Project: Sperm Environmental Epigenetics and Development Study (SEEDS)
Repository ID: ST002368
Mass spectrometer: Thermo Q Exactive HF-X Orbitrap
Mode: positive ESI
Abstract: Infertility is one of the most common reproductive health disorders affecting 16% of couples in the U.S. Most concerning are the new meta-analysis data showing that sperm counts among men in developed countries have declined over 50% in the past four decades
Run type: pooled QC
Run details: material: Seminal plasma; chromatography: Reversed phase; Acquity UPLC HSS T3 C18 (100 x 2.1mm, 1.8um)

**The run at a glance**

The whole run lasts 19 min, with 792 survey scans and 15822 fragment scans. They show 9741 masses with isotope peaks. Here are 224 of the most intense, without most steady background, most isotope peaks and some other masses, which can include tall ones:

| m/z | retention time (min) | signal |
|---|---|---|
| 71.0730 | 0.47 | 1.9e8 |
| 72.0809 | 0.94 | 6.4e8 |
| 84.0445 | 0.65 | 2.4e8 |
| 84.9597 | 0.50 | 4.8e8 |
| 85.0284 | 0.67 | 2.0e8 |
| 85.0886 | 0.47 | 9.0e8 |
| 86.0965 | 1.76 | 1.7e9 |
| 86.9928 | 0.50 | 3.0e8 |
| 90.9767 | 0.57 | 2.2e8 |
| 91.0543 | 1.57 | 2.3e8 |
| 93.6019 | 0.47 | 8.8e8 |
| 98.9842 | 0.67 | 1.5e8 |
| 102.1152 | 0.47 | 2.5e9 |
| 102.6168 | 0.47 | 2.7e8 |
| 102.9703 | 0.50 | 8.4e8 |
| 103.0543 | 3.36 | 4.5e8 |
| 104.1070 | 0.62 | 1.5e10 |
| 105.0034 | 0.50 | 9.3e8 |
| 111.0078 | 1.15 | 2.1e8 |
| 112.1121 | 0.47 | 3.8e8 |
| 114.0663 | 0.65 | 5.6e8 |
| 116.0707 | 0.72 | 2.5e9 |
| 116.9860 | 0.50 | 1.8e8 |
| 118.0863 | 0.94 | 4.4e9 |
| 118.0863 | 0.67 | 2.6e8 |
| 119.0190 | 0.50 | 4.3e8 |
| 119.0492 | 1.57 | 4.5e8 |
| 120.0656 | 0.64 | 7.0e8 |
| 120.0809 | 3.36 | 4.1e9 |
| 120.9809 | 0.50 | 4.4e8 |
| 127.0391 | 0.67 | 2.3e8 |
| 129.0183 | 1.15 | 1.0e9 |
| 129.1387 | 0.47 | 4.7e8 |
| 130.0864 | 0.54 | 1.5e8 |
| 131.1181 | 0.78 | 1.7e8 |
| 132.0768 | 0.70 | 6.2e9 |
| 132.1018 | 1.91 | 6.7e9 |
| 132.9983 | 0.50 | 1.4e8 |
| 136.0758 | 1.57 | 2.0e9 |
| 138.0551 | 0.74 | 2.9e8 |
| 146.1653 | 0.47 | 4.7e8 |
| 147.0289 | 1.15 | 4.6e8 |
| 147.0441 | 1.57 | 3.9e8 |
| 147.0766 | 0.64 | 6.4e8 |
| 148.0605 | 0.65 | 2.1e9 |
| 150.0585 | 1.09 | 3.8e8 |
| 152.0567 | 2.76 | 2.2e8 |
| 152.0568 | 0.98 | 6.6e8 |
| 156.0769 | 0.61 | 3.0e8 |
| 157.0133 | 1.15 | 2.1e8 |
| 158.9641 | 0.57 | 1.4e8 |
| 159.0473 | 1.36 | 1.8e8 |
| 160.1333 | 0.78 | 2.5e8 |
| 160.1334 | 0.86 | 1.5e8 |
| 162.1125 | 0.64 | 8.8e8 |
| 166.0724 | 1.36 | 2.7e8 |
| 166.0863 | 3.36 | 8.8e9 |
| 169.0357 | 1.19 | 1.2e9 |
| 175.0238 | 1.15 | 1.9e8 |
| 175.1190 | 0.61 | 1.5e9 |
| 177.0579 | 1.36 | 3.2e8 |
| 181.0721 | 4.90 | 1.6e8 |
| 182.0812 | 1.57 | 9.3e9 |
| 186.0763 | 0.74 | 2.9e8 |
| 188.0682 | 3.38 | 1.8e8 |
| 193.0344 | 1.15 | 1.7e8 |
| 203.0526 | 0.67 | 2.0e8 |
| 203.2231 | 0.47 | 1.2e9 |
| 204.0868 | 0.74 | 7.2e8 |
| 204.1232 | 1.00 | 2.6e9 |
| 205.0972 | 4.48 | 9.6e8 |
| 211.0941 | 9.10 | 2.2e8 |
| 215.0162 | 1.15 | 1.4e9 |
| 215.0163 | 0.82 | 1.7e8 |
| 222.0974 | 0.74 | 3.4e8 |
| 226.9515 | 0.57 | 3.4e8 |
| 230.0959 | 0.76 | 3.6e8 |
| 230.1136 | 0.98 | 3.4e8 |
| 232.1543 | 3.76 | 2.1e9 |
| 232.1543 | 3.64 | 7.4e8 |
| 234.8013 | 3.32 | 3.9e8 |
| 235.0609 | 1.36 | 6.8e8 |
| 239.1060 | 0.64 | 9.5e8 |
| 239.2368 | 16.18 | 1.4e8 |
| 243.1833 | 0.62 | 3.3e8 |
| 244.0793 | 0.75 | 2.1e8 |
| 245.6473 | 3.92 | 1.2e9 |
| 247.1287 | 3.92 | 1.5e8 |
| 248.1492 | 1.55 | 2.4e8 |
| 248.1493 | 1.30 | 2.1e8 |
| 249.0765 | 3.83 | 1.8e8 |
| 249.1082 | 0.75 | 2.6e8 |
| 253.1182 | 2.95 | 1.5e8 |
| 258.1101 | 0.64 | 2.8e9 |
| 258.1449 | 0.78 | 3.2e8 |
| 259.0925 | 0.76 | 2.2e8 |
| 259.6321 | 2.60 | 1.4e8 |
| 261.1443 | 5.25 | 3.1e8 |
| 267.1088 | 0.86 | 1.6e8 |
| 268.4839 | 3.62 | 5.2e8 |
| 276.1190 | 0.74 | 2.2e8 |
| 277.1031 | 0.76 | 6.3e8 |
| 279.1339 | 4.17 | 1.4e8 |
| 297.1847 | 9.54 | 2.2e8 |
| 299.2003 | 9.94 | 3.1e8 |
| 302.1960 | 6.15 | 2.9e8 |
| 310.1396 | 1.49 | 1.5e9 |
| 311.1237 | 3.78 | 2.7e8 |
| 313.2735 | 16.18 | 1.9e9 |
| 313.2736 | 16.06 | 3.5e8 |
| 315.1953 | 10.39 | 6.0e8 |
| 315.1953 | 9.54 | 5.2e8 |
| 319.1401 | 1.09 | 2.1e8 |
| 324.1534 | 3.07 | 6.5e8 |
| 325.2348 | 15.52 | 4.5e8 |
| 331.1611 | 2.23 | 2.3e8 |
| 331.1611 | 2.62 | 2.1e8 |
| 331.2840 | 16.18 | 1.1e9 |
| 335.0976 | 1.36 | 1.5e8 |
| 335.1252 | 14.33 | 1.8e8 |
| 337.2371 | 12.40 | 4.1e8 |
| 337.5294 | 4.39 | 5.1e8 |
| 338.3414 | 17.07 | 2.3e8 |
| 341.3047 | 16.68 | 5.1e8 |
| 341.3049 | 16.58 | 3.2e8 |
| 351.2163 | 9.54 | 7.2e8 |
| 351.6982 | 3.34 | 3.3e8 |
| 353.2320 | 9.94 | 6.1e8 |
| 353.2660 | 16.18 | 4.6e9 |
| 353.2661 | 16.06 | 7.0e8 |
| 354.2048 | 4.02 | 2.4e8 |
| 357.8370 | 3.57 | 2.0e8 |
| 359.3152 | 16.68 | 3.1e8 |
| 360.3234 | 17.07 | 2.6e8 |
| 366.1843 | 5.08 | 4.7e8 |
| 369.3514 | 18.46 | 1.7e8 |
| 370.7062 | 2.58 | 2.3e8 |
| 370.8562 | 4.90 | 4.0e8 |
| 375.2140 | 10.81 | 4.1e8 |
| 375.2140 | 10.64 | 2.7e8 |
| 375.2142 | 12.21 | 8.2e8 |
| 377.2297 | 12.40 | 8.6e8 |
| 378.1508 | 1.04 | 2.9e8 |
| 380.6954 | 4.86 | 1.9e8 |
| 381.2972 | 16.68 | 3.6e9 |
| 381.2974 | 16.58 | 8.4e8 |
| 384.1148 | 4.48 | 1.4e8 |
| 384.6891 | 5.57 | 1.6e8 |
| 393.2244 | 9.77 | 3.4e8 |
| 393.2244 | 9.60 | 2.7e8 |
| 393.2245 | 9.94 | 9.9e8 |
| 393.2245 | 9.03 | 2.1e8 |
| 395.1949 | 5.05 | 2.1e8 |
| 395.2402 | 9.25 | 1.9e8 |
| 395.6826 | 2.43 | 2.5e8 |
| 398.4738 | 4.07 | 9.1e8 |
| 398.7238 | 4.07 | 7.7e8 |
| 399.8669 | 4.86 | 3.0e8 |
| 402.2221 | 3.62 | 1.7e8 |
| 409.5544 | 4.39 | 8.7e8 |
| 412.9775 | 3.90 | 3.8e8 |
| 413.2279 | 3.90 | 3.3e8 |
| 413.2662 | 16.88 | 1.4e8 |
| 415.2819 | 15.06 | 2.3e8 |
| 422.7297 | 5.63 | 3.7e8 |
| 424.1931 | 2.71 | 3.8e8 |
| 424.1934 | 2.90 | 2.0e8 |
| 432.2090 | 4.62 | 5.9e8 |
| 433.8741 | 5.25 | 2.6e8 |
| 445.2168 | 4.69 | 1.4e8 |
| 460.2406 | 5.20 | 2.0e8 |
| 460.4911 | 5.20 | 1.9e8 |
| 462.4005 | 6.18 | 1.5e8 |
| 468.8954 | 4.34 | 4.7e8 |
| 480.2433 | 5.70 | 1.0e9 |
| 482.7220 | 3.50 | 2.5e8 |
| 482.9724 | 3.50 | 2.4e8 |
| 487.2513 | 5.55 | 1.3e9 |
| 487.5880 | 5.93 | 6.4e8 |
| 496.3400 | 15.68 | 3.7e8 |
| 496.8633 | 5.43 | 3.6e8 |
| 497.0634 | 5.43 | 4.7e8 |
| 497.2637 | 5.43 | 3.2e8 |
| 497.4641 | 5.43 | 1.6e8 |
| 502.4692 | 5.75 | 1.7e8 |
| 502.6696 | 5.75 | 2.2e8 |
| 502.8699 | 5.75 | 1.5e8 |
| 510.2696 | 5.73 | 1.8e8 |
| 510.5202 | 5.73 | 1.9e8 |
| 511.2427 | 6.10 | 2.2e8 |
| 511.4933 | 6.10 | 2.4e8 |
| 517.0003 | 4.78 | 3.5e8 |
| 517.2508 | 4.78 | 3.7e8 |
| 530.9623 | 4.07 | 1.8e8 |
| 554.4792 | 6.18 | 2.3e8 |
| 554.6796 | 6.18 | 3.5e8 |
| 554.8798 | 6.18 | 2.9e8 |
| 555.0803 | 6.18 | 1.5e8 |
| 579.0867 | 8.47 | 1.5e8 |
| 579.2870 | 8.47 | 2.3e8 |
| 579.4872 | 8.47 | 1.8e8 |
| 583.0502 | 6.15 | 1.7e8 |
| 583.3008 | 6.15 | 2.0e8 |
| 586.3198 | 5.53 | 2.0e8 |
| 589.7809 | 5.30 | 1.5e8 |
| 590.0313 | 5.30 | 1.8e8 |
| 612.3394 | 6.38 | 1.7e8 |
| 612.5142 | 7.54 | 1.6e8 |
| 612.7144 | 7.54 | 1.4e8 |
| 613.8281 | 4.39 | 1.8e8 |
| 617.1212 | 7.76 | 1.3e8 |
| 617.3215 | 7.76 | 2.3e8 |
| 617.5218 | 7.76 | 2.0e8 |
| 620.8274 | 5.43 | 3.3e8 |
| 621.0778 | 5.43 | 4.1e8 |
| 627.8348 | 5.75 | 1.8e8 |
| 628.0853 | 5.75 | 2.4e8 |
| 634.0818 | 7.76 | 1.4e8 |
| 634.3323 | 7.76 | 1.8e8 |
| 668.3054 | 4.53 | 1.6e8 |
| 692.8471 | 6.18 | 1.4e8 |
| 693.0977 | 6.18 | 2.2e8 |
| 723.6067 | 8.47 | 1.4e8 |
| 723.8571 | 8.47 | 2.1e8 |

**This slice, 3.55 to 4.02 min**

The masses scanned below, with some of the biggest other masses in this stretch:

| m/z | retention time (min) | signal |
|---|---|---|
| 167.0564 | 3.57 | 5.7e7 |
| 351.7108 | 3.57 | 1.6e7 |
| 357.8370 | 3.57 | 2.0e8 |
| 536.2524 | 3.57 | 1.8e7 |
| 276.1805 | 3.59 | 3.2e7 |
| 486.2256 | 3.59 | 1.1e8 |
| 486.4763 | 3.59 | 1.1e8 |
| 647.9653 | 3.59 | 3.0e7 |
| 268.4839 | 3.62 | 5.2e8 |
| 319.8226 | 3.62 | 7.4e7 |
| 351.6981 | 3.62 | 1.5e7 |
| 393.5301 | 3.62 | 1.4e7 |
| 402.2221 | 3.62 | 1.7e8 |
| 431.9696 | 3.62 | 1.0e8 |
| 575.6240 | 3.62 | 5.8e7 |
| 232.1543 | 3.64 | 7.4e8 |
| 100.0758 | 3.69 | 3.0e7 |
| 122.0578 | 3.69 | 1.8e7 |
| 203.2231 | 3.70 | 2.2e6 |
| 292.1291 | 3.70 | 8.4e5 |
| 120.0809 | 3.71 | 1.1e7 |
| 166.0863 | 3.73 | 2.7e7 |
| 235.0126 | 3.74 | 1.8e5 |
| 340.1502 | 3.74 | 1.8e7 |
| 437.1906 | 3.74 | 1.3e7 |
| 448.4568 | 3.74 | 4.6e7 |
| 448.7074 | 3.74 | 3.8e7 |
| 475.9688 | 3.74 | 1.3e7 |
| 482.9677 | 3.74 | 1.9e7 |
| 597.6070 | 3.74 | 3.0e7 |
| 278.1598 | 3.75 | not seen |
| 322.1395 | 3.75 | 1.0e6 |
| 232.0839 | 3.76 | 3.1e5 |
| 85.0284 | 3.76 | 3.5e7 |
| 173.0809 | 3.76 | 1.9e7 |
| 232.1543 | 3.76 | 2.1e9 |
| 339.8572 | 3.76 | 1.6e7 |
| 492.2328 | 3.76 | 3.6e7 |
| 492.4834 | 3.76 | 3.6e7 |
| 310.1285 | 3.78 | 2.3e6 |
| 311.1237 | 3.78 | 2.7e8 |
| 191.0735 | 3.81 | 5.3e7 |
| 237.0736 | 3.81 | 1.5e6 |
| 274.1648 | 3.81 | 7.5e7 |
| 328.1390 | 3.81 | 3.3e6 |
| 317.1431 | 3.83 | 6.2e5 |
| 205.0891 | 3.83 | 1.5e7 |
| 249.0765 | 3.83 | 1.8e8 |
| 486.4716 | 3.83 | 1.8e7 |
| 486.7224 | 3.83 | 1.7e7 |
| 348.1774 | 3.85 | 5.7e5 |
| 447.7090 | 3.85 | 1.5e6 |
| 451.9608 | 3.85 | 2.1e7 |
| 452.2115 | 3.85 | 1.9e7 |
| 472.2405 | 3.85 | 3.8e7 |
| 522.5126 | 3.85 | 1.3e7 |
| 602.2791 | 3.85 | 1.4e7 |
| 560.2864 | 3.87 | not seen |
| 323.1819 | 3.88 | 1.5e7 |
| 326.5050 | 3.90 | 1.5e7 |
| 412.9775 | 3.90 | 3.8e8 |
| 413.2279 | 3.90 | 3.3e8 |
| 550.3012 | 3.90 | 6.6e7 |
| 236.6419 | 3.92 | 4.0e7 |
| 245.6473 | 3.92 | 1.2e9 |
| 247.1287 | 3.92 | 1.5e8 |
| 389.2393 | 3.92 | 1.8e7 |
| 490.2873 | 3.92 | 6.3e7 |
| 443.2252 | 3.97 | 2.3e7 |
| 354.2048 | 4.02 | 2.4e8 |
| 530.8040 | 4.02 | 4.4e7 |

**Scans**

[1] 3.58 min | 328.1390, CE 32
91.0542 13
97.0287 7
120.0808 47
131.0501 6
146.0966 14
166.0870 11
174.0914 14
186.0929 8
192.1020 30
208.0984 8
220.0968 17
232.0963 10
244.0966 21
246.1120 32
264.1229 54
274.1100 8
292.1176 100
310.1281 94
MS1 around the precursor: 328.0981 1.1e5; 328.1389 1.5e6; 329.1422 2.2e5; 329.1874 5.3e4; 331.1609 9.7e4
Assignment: Ion C15H22NO7+, likely [M+H]+ of C15H21NO7; structure open. Class: Carboxylic acids and derivatives.
Assigned peaks: 91.0542 C7H7+; 97.0287 C5H5O2+; 120.0808 C8H10N+; 131.0501 C9H7O+; 146.0966 C10H12N+; 166.0870 C9H12NO2+; 174.0914 C11H12NO+; 192.1020 C11H14NO2+; 220.0968 C12H14NO3+; 232.0963 C13H14NO3+; 244.0966 C14H14NO3+; 246.1120 C14H16NO3+; 264.1229 C14H18NO4+ (loss of CH2O2 + H2O); 292.1176 C15H18NO5+ (loss of 2 H2O); 310.1281 C15H20NO6+ (loss of H2O)
Candidates for C15H21NO7 [M+H]+, with the chance of each: O=CC(NC(Cc1ccccc1)C(=O)O)C(O)C(O)C(O)CO (0.17); not listed (0.83)

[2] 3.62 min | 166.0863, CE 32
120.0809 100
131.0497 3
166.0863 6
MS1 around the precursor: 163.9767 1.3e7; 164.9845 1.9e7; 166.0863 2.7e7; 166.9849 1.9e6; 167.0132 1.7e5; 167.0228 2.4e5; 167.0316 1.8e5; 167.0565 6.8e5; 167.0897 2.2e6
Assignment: Level 2: Phenylalanine | C9H11NO2 | [M+H]+ | NC(Cc1ccccc1)C(=O)O. Belongs to Organic acids and derivatives > Carboxylic acids and derivatives.
Assigned peaks: 120.0809 C8H10N+ (loss of CH2O2); 131.0497 C9H7O+ (loss of H2O + NH3); 166.0863 precursor

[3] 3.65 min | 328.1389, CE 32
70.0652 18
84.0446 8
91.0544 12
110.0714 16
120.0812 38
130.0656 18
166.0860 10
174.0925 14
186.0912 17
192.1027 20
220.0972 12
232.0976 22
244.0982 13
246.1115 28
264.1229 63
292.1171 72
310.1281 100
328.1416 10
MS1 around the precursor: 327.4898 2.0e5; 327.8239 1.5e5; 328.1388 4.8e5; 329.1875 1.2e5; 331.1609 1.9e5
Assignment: Ion C15H22NO7+, likely [M+H]+ of C15H21NO7; structure open. Class: Carboxylic acids and derivatives.
Assigned peaks: 70.0652 C4H8N+; 84.0446 C4H6NO+; 91.0544 C7H7+; 120.0812 C8H10N+; 130.0656 C9H8N+; 166.0860 C9H12NO2+; 186.0912 C12H12NO+; 192.1027 C11H14NO2+; 220.0972 C12H14NO3+; 232.0976 C13H14NO3+; 264.1229 C14H18NO4+ (loss of CH2O2 + H2O); 292.1171 C15H18NO5+ (loss of 2 H2O); 310.1281 C15H20NO6+ (loss of H2O); 328.1416 precursor
Candidates for C15H21NO7 [M+H]+, with the chance of each: O=CC(NC(Cc1ccccc1)C(=O)O)C(O)C(O)C(O)CO (0.31); NC(Cc1ccccc1)C(=O)OC(C=O)C(O)C(O)C(O)CO (0.03); not listed (0.66)

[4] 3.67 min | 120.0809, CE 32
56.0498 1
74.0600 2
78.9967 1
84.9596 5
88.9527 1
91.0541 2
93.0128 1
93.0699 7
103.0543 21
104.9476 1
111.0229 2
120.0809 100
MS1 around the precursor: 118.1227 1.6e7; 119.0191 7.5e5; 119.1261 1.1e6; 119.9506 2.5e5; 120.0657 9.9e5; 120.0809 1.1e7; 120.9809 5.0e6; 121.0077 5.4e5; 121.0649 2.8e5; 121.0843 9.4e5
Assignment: The ion is C8H10N+. May be an in-source fragment.
Assigned peaks: 91.0541 C7H7+ (loss of CH3N); 93.0699 C7H9+ (loss of HCN); 103.0543 C8H7+ (loss of NH3); 120.0809 precursor

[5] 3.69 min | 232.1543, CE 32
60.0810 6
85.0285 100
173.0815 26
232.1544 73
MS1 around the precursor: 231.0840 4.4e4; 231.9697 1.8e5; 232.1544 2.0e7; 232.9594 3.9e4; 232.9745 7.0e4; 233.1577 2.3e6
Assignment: The ion is C11H22NO4+. Class: Fatty Acyls.
Assigned peaks: 60.0810 C3H10N+; 85.0285 C4H5O2+; 173.0815 C8H13O4+ (loss of C3H9N); 232.1544 precursor

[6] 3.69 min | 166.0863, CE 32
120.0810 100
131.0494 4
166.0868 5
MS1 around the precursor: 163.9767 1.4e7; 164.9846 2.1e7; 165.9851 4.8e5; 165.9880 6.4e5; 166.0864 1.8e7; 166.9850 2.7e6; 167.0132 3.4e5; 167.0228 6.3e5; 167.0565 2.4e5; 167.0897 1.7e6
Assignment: [M+H]+, C9H11NO2, NC(Cc1ccccc1)C(=O)O, Phenylalanine [level 2].
Assigned peaks: 120.0810 C8H10N+ (loss of CH2O2); 131.0494 C9H7O+ (loss of H2O + NH3); 166.0868 precursor

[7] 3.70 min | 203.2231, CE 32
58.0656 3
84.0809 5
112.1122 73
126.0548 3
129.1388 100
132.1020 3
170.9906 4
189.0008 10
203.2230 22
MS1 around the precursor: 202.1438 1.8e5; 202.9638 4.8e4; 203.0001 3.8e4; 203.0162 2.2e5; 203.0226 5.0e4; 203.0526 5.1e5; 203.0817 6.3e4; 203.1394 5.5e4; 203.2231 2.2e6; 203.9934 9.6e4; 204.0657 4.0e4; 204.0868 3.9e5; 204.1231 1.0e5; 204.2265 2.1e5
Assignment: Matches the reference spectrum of Spermine. Formula C10H26N4, ion [M+H]+, structure NCCCNCCCCNCCCN.
Assigned peaks: 58.0656 C3H8N+; 84.0809 C5H10N+; 129.1388 C7H17N2+ (piece *CCCCNCCCN); 203.2230 precursor

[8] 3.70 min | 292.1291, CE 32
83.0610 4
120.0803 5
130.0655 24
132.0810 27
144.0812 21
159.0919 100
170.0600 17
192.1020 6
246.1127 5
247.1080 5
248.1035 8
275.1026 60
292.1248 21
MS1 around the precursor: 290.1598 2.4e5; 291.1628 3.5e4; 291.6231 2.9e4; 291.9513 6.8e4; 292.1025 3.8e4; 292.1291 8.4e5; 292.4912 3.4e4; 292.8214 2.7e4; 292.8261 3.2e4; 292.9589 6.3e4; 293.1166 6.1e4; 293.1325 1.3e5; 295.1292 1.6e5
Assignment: The ion is C14H18N3O4+.
Assigned peaks: 120.0803 C8H10N+; 130.0655 C9H8N+; 132.0810 C9H10N+; 144.0812 C10H10N+; 159.0919 C10H11N2+; 170.0600 C11H8NO+; 192.1020 C11H14NO2+; 247.1080 C13H15N2O3+ (loss of CH3NO); 248.1035 C12H14N3O3+ (loss of C2H4O); 275.1026 C14H15N2O4+ (loss of NH3)

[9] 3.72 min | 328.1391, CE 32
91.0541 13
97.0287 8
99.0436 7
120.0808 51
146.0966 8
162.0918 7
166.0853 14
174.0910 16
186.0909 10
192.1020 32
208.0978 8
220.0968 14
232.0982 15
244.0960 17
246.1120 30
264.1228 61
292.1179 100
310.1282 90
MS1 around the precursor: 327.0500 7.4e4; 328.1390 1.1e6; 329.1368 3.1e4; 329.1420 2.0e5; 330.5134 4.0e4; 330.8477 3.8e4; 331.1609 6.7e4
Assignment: Ion C15H22NO7+, likely [M+H]+ of C15H21NO7; structure open. Class: Carboxylic acids and derivatives.
Assigned peaks: 91.0541 C7H7+; 97.0287 C5H5O2+; 99.0436 C5H7O2+; 120.0808 C8H10N+; 146.0966 C10H12N+; 162.0918 C10H12NO+; 174.0910 C11H12NO+; 186.0909 C12H12NO+; 192.1020 C11H14NO2+; 208.0978 C11H14NO3+; 220.0968 C12H14NO3+; 246.1120 C14H16NO3+; 264.1228 C14H18NO4+ (loss of CH2O2 + H2O); 292.1179 C15H18NO5+ (loss of 2 H2O); 310.1282 C15H20NO6+ (loss of H2O)
Candidates for C15H21NO7 [M+H]+, with the chance of each: O=CC(NC(Cc1ccccc1)C(=O)O)C(O)C(O)C(O)CO (0.28); 2-amino-4,6,7,8,9-pentahydroxy-1-phenylnonane-3,5-dione, NC(Cc1ccccc1)C(=O)C(O)C(=O)C(O)C(O)C(O)CO (0.06); NC(Cc1ccccc1)C(=O)OC(C=O)C(O)C(O)C(O)CO (0.05); not listed (0.61)

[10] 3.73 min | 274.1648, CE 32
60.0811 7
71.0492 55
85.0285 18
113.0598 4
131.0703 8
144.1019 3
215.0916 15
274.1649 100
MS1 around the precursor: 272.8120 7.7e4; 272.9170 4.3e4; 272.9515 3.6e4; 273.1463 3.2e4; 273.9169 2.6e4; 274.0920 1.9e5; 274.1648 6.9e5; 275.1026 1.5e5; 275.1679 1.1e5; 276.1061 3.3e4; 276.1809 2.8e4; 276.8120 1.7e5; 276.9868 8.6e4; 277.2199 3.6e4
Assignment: Ion C13H24NO5+, likely [M+H]+ of C13H23NO5; structure open.
Assigned peaks: 60.0811 C3H10N+; 71.0492 C4H7O+; 85.0285 C4H5O2+; 113.0598 C6H9O2+; 131.0703 C6H11O3+; 144.1019 C7H14NO2+; 215.0916 C10H15O5+ (loss of C3H9N); 274.1649 precursor

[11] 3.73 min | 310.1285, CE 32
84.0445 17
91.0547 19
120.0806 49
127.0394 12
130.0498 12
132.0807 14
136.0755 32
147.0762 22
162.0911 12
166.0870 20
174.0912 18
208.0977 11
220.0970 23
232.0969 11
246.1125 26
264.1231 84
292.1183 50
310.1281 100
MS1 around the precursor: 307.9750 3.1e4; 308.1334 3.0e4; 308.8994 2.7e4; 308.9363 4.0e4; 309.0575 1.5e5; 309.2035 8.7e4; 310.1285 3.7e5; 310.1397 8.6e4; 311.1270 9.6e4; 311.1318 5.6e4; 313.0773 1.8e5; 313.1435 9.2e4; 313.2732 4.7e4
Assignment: Appears at about the same time as scan 1, and together they fit one molecule, C15H21NO7, as [M+H]+ there and [M+H-H2O]+ here. That would make the ion C15H20NO6+.
Assigned peaks: 84.0445 C4H6NO+; 91.0547 C7H7+; 120.0806 C8H10N+; 127.0394 C6H7O3+; 130.0498 C5H8NO3+; 132.0807 C9H10N+; 136.0755 C8H10NO+; 162.0911 C10H12NO+; 166.0870 C9H12NO2+; 174.0912 C11H12NO+; 208.0977 C11H14NO3+; 220.0970 C12H14NO3+ (loss of C3H6O3); 232.0969 C13H14NO3+ (loss of C2H6O3); 246.1125 C14H16NO3+ (loss of CH2O2 + H2O); 264.1231 C14H18NO4+ (loss of CH2O2); 292.1183 C15H18NO5+ (loss of H2O); 310.1281 precursor

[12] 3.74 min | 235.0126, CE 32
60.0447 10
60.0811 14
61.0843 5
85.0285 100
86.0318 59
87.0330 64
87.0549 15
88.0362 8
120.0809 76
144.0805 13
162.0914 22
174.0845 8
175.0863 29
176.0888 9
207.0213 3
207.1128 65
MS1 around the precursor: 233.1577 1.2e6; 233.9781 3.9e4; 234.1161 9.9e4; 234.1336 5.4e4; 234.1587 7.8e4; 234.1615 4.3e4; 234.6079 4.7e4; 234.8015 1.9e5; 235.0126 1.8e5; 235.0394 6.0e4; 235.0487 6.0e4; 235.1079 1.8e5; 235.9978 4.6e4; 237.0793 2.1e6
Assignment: Small ions: 87.0549 C3H7N2O+, 85.0285 C4H5O2+, 60.0447 C2H6NO+. The spectrum may be mixed.

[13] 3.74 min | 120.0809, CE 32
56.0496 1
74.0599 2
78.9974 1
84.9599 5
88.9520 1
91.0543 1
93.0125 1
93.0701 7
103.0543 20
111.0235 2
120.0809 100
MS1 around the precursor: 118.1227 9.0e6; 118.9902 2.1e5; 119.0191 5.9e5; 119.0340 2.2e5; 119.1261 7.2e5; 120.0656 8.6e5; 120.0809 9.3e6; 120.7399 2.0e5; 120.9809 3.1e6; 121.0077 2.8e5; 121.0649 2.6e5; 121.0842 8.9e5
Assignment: The ion is C8H10N+. May be an in-source fragment.
Assigned peaks: 56.0496 C3H6N+ (loss of C5H4); 91.0543 C7H7+ (loss of CH3N); 93.0701 C7H9+ (loss of HCN); 103.0543 C8H7+ (loss of NH3); 120.0809 precursor

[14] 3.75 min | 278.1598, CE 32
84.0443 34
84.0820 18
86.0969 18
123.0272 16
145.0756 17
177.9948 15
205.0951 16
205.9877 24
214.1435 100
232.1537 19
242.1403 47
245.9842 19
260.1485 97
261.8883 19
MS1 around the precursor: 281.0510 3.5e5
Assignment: Ion C12H24NO6+, likely [M+H]+ of C12H23NO6; structure open. Class: Carboxylic acids and derivatives.
Assigned peaks: 84.0443 C4H6NO+; 86.0969 C5H12N+; 214.1435 C11H20NO3+ (loss of CH2O2 + H2O); 232.1537 C11H22NO4+ (loss of CH2O2); 260.1485 C12H22NO5+ (loss of H2O)

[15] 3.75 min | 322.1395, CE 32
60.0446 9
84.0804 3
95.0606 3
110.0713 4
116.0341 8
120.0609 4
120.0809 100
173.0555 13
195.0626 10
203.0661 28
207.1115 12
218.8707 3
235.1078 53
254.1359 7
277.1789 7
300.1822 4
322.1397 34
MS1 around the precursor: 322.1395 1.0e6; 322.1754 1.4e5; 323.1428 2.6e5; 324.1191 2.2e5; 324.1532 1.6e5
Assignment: Ion formula probably C15H20N3O5+.
Assigned peaks: 60.0446 C2H6NO+; 110.0713 C5H8N3+; 116.0341 C4H6NO3+; 120.0809 C8H10N+; 173.0555 C6H9N2O4+; 203.0661 C7H11N2O5+; 235.1078 C12H15N2O3+ (loss of C3H5NO2); 322.1397 precursor

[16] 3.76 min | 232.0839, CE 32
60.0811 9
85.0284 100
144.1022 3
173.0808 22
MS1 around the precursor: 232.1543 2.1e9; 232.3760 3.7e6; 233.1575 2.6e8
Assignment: Small ions: 85.0284 C4H5O2+, 60.0811 C3H10N+. The spectrum may be mixed.

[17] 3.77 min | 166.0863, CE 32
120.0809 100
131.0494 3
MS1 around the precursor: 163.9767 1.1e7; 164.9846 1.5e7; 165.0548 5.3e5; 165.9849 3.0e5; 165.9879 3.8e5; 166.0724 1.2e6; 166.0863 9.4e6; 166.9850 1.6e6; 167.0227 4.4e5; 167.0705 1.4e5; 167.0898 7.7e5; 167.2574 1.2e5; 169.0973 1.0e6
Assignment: The ion is C9H12NO2+.
Assigned peaks: 120.0809 C8H10N+ (loss of CH2O2)

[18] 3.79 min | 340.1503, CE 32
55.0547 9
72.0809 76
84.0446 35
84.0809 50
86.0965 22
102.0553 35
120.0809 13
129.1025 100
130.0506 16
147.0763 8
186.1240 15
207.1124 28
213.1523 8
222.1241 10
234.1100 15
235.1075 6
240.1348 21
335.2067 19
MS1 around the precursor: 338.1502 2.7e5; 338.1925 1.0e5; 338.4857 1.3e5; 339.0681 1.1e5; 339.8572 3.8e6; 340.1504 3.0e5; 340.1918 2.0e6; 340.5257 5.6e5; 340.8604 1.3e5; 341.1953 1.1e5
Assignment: Ion C15H22N3O6+, likely [M+H]+ of C15H21N3O6; structure open. Class: Polypeptides.
Assigned peaks: 55.0547 C4H7+; 72.0809 C4H10N+; 84.0446 C4H6NO+; 84.0809 C5H10N+; 86.0965 C5H12N+; 102.0553 C4H8NO2+; 120.0809 C8H10N+; 129.1025 C6H13N2O+; 130.0506 C5H8NO3+; 147.0763 C5H11N2O3+; 186.1240 C8H16N3O2+; 207.1124 C11H15N2O2+; 222.1241 C11H16N3O2+; 235.1075 C12H15N2O3+; 240.1348 C11H18N3O3+
Candidates for C15H21N3O6 [M+H]+, with the chance of each: Ser-Phe-Ser, NC(CO)C(=O)NC(Cc1ccccc1)C(=O)NC(CO)C(=O)O (0.10); Phe-Ser-Ser, NC(Cc1ccccc1)C(=O)NC(CO)C(=O)NC(CO)C(=O)O (0.04); not listed (0.86)

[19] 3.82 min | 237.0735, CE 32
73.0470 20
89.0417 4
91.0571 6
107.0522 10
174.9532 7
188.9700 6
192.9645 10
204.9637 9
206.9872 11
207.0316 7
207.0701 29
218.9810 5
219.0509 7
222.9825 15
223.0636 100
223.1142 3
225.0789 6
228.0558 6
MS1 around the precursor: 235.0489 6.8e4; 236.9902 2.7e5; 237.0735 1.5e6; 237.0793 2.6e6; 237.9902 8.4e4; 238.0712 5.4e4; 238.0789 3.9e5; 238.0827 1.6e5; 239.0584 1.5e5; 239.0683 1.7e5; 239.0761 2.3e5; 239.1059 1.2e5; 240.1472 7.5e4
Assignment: Likely siloxane background ion. The spectrum may be mixed.

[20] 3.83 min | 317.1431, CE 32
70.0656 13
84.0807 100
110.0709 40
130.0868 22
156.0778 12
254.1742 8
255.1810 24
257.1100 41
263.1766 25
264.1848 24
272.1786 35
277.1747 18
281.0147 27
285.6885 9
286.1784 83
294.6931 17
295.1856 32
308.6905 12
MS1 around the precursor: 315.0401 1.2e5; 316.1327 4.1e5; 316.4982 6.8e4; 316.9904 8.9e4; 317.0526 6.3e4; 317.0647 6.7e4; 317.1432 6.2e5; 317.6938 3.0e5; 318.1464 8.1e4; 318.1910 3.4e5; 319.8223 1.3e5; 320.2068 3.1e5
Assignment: Small ions: 130.0868 C6H12NO2+, 110.0709 C5H8N3+, 84.0807 C5H10N+, 70.0656 C4H8N+. The spectrum may be mixed.

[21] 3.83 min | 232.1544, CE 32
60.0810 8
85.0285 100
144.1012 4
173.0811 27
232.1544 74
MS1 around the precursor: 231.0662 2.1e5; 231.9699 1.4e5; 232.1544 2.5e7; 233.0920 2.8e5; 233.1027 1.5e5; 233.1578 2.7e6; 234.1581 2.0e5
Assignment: C11H22NO4, seen as [M]+: CAR 4:0. Branching and the place of the chain on the backbone are not determined.
Assigned peaks: 60.0810 C3H10N+; 85.0285 C4H5O2+; 144.1012 C7H14NO2+ (loss of C4H8O2); 173.0811 C8H13O4+ (loss of C3H9N); 232.1544 precursor

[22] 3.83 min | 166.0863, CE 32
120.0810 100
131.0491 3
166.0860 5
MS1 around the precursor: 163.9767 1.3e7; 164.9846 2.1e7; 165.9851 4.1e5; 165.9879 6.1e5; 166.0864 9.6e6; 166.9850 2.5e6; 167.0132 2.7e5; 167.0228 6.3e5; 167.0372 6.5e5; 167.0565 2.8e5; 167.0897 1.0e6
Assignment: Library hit: Phenylalanine; C9H11NO2; [M+H]+; NC(Cc1ccccc1)C(=O)O. Class: Organic acids and derivatives / Carboxylic acids and derivatives.
Assigned peaks: 120.0810 C8H10N+ (loss of CH2O2); 131.0491 C9H7O+ (loss of H2O + NH3); 166.0860 precursor

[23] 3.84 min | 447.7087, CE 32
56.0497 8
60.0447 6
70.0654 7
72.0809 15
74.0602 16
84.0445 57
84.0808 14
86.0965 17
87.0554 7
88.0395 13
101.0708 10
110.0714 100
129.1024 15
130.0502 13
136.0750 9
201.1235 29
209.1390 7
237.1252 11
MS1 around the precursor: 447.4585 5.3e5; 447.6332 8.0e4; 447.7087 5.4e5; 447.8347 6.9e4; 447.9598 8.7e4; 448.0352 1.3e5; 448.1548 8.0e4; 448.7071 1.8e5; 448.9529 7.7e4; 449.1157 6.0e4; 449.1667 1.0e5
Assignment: Small ions: 130.0502 C5H8NO3+, 129.1024 C6H13N2O+, 110.0714 C5H8N3+, 101.0708 C4H9N2O+, 88.0395 C3H6NO2+, 87.0554 C3H7N2O+, 86.0965 C5H12N+, 84.0808 C5H10N+, 84.0445 C4H6NO+, 74.0602 C3H8NO+, 72.0809 C4H10N+, 70.0654 C4H8N+, 60.0447 C2H6NO+, 56.0497 C3H6N+. The spectrum may be mixed.

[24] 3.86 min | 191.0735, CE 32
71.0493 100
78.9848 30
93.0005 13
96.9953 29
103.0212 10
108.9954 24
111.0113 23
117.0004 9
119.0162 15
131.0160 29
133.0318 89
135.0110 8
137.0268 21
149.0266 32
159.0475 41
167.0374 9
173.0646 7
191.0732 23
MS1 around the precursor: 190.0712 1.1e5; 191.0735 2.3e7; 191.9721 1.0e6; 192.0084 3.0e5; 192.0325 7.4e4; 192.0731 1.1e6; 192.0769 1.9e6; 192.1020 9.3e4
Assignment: Level 4: C8H15O3S+.
Assigned peaks: 71.0493 C4H7O+; 78.9848 CH3O2S+; 93.0005 C2H5O2S+ (loss of C6H10O); 96.9953 CH5O3S+ (loss of C7H10); 103.0212 C4H7OS+ (loss of C4H8O2); 108.9954 C2H5O3S+ (loss of C6H10); 111.0113 C2H7O3S+ (loss of C6H8); 117.0004 C4H5O2S+ (loss of C4H10O); 119.0162 C4H7O2S+ (loss of C4H8O); 131.0160 C5H7O2S+ (loss of C3H8O); 133.0318 C5H9O2S+ (loss of C3H6O); 135.0110 C4H7O3S+ (loss of C4H8); 137.0268 C4H9O3S+ (loss of C4H6); 149.0266 C5H9O3S+ (loss of C3H6); 159.0475 C7H11O2S+ (loss of CH4O); 191.0732 precursor

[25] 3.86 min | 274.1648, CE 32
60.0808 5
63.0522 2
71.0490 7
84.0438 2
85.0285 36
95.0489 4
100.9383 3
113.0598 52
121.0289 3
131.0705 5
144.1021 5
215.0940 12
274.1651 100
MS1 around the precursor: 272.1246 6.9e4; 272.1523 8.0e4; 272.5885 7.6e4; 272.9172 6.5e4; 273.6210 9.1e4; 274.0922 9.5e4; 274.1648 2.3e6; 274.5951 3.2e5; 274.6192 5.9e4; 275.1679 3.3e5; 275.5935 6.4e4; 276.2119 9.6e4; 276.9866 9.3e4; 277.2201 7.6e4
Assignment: [M+H]+ of CAR 6:1;O, C13H23NO5 (rule-based lipid annotation). Only the carbons, unsaturation and extra oxygens of the chain are known.
Assigned peaks: 60.0808 C3H10N+; 71.0490 C4H7O+; 84.0438 C4H6NO+; 85.0285 C4H5O2+; 95.0489 C6H7O+; 113.0598 C6H9O2+; 121.0289 C7H5O2+; 131.0705 C6H11O3+; 144.1021 C7H14NO2+; 274.1651 precursor

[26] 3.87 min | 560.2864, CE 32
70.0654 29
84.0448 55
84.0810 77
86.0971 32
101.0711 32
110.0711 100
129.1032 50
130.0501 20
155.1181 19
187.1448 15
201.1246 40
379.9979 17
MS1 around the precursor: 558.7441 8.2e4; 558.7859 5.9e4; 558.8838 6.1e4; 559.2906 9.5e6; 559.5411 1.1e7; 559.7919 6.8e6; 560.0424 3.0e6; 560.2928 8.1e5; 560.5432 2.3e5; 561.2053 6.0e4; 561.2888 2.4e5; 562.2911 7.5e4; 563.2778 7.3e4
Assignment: Small ions: 155.1181 C8H15N2O+, 130.0501 C5H8NO3+, 110.0711 C5H8N3+, 101.0711 C4H9N2O+, 86.0971 C5H12N+, 84.0810 C5H10N+, 84.0448 C4H6NO+, 70.0654 C4H8N+.

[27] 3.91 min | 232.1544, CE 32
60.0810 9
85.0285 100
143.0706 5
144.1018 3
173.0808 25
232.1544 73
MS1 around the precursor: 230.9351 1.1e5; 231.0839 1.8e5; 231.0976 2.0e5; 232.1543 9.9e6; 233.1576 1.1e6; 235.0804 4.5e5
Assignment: C11H22NO4, seen as [M]+: CAR 4:0. Belongs to acylcarnitine.
Assigned peaks: 60.0810 C3H10N+; 85.0285 C4H5O2+; 144.1018 C7H14NO2+ (loss of C4H8O2); 173.0808 C8H13O4+ (loss of C3H9N); 232.1544 precursor

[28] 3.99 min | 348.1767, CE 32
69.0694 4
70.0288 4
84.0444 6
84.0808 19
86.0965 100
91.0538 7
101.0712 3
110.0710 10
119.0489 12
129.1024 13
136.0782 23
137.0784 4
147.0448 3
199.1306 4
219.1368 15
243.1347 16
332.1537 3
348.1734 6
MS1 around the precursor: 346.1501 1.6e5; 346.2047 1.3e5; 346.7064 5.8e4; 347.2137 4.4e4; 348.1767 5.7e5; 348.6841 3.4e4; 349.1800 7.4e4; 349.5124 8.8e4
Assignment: Ion C14H26N3O7+, likely [M+H]+ of C14H25N3O7; structure open.
Assigned peaks: 84.0444 C4H6NO+; 84.0808 C5H10N+; 86.0965 C5H12N+; 91.0538 C7H7+; 110.0710 C5H8N3+; 119.0489 C8H7O+; 129.1024 C6H13N2O+; 219.1368 C12H17N3O+•; 243.1347 C11H19N2O4+; 348.1734 precursor
Candidates for C14H25N3O7 [M+H]+, with the chance of each: CC(C)CC(NC(=O)CCC(N)C(=O)O)C(=O)NC(CO)C(=O)O (0.08); Ile-Glu-Ser, CCC(C)C(N)C(=O)NC(CCC(=O)O)C(=O)NC(CO)C(=O)O (0.04); CCC(C)C(NC(=O)CCC(N)C(=O)O)C(=O)NC(CO)C(=O)O (in silico) (0.04); not listed (0.84)

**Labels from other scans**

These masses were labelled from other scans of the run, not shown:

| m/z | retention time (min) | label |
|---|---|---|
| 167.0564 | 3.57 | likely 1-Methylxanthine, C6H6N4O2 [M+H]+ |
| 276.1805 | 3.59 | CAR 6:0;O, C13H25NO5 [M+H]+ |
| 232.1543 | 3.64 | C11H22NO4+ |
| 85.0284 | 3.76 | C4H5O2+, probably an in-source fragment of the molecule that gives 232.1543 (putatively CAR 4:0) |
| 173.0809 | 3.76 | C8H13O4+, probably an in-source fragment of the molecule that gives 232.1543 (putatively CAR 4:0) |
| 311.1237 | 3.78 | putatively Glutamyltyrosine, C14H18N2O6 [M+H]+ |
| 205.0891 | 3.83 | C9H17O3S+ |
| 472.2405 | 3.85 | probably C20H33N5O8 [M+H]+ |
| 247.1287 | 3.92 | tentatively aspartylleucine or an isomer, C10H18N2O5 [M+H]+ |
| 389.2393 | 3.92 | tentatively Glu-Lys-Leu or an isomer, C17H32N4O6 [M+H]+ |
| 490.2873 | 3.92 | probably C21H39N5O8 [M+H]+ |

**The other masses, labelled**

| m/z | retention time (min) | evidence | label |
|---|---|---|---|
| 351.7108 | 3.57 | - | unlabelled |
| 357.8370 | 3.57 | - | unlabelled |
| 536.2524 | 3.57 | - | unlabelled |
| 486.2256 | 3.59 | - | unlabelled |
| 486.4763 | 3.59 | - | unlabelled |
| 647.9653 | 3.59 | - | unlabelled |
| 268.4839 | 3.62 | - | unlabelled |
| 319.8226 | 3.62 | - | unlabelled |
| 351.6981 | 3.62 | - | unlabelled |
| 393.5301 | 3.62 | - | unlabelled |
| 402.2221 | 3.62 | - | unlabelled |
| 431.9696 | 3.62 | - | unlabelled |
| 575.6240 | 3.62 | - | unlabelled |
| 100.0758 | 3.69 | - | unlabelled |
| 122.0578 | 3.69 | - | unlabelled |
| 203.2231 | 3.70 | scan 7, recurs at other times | putatively Spermine, C10H26N4 [M+H]+ (perhaps background, or a peak's tail) |
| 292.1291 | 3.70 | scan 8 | C14H18N3O4+ |
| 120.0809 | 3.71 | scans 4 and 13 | C8H10N+ |
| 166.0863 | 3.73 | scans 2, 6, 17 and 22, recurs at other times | putatively Phenylalanine, C9H11NO2 [M+H]+ (perhaps background, or a peak's tail) |
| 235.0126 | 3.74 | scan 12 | unlabelled |
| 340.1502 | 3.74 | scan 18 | probably C15H21N3O6 [M+H]+ |
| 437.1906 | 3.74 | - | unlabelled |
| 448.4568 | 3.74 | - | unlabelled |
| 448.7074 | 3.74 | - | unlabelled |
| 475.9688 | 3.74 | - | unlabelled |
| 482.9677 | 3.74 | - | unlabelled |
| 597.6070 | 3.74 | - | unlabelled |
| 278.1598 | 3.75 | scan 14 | probably C12H23NO6 [M+H]+ (not in the survey scan, so doubtful) |
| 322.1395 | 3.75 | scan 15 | tentatively C15H20N3O5+ |
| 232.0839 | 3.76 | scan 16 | unlabelled |
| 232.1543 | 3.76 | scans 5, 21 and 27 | putatively CAR 4:0, C11H22NO4 [M]+ |
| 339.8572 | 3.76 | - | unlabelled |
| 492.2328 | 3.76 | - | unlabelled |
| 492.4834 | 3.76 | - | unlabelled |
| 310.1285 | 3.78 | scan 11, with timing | probably [M+H-H2O]+ of the molecule that gives 328.1390 (C15H21NO7) |
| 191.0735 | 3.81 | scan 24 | C8H15O3S+ |
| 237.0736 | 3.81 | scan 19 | probably a siloxane background ion |
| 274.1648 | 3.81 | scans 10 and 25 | CAR 6:1;O, C13H23NO5 [M+H]+ |
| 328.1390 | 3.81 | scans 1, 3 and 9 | probably C15H21NO7 [M+H]+ |
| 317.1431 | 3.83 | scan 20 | unlabelled |
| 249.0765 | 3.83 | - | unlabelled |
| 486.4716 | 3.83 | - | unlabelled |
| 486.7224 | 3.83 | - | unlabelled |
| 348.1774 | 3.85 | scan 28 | probably C14H25N3O7 [M+H]+ |
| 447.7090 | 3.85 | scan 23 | unlabelled |
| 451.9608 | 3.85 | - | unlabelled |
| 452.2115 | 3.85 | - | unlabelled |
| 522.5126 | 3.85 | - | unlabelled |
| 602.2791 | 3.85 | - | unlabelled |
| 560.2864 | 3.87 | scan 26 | unlabelled |
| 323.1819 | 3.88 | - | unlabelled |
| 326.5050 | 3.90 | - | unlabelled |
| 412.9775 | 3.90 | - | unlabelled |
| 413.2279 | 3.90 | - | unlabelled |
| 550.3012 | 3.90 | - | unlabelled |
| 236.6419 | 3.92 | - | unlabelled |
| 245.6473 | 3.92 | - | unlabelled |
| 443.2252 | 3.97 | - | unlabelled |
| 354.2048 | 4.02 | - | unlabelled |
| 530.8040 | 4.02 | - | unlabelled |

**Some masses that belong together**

- At 3.76 min, 3 masses probably come from one molecule, putatively CAR 4:0 (C11H22NO4): 232.1543 [M]+, 85.0284 fragment and 173.0809 fragment.
- At 3.81 min, 2 masses probably come from one molecule, C15H21NO7: 328.1390 [M+H]+ and 310.1285 [M+H-H2O]+.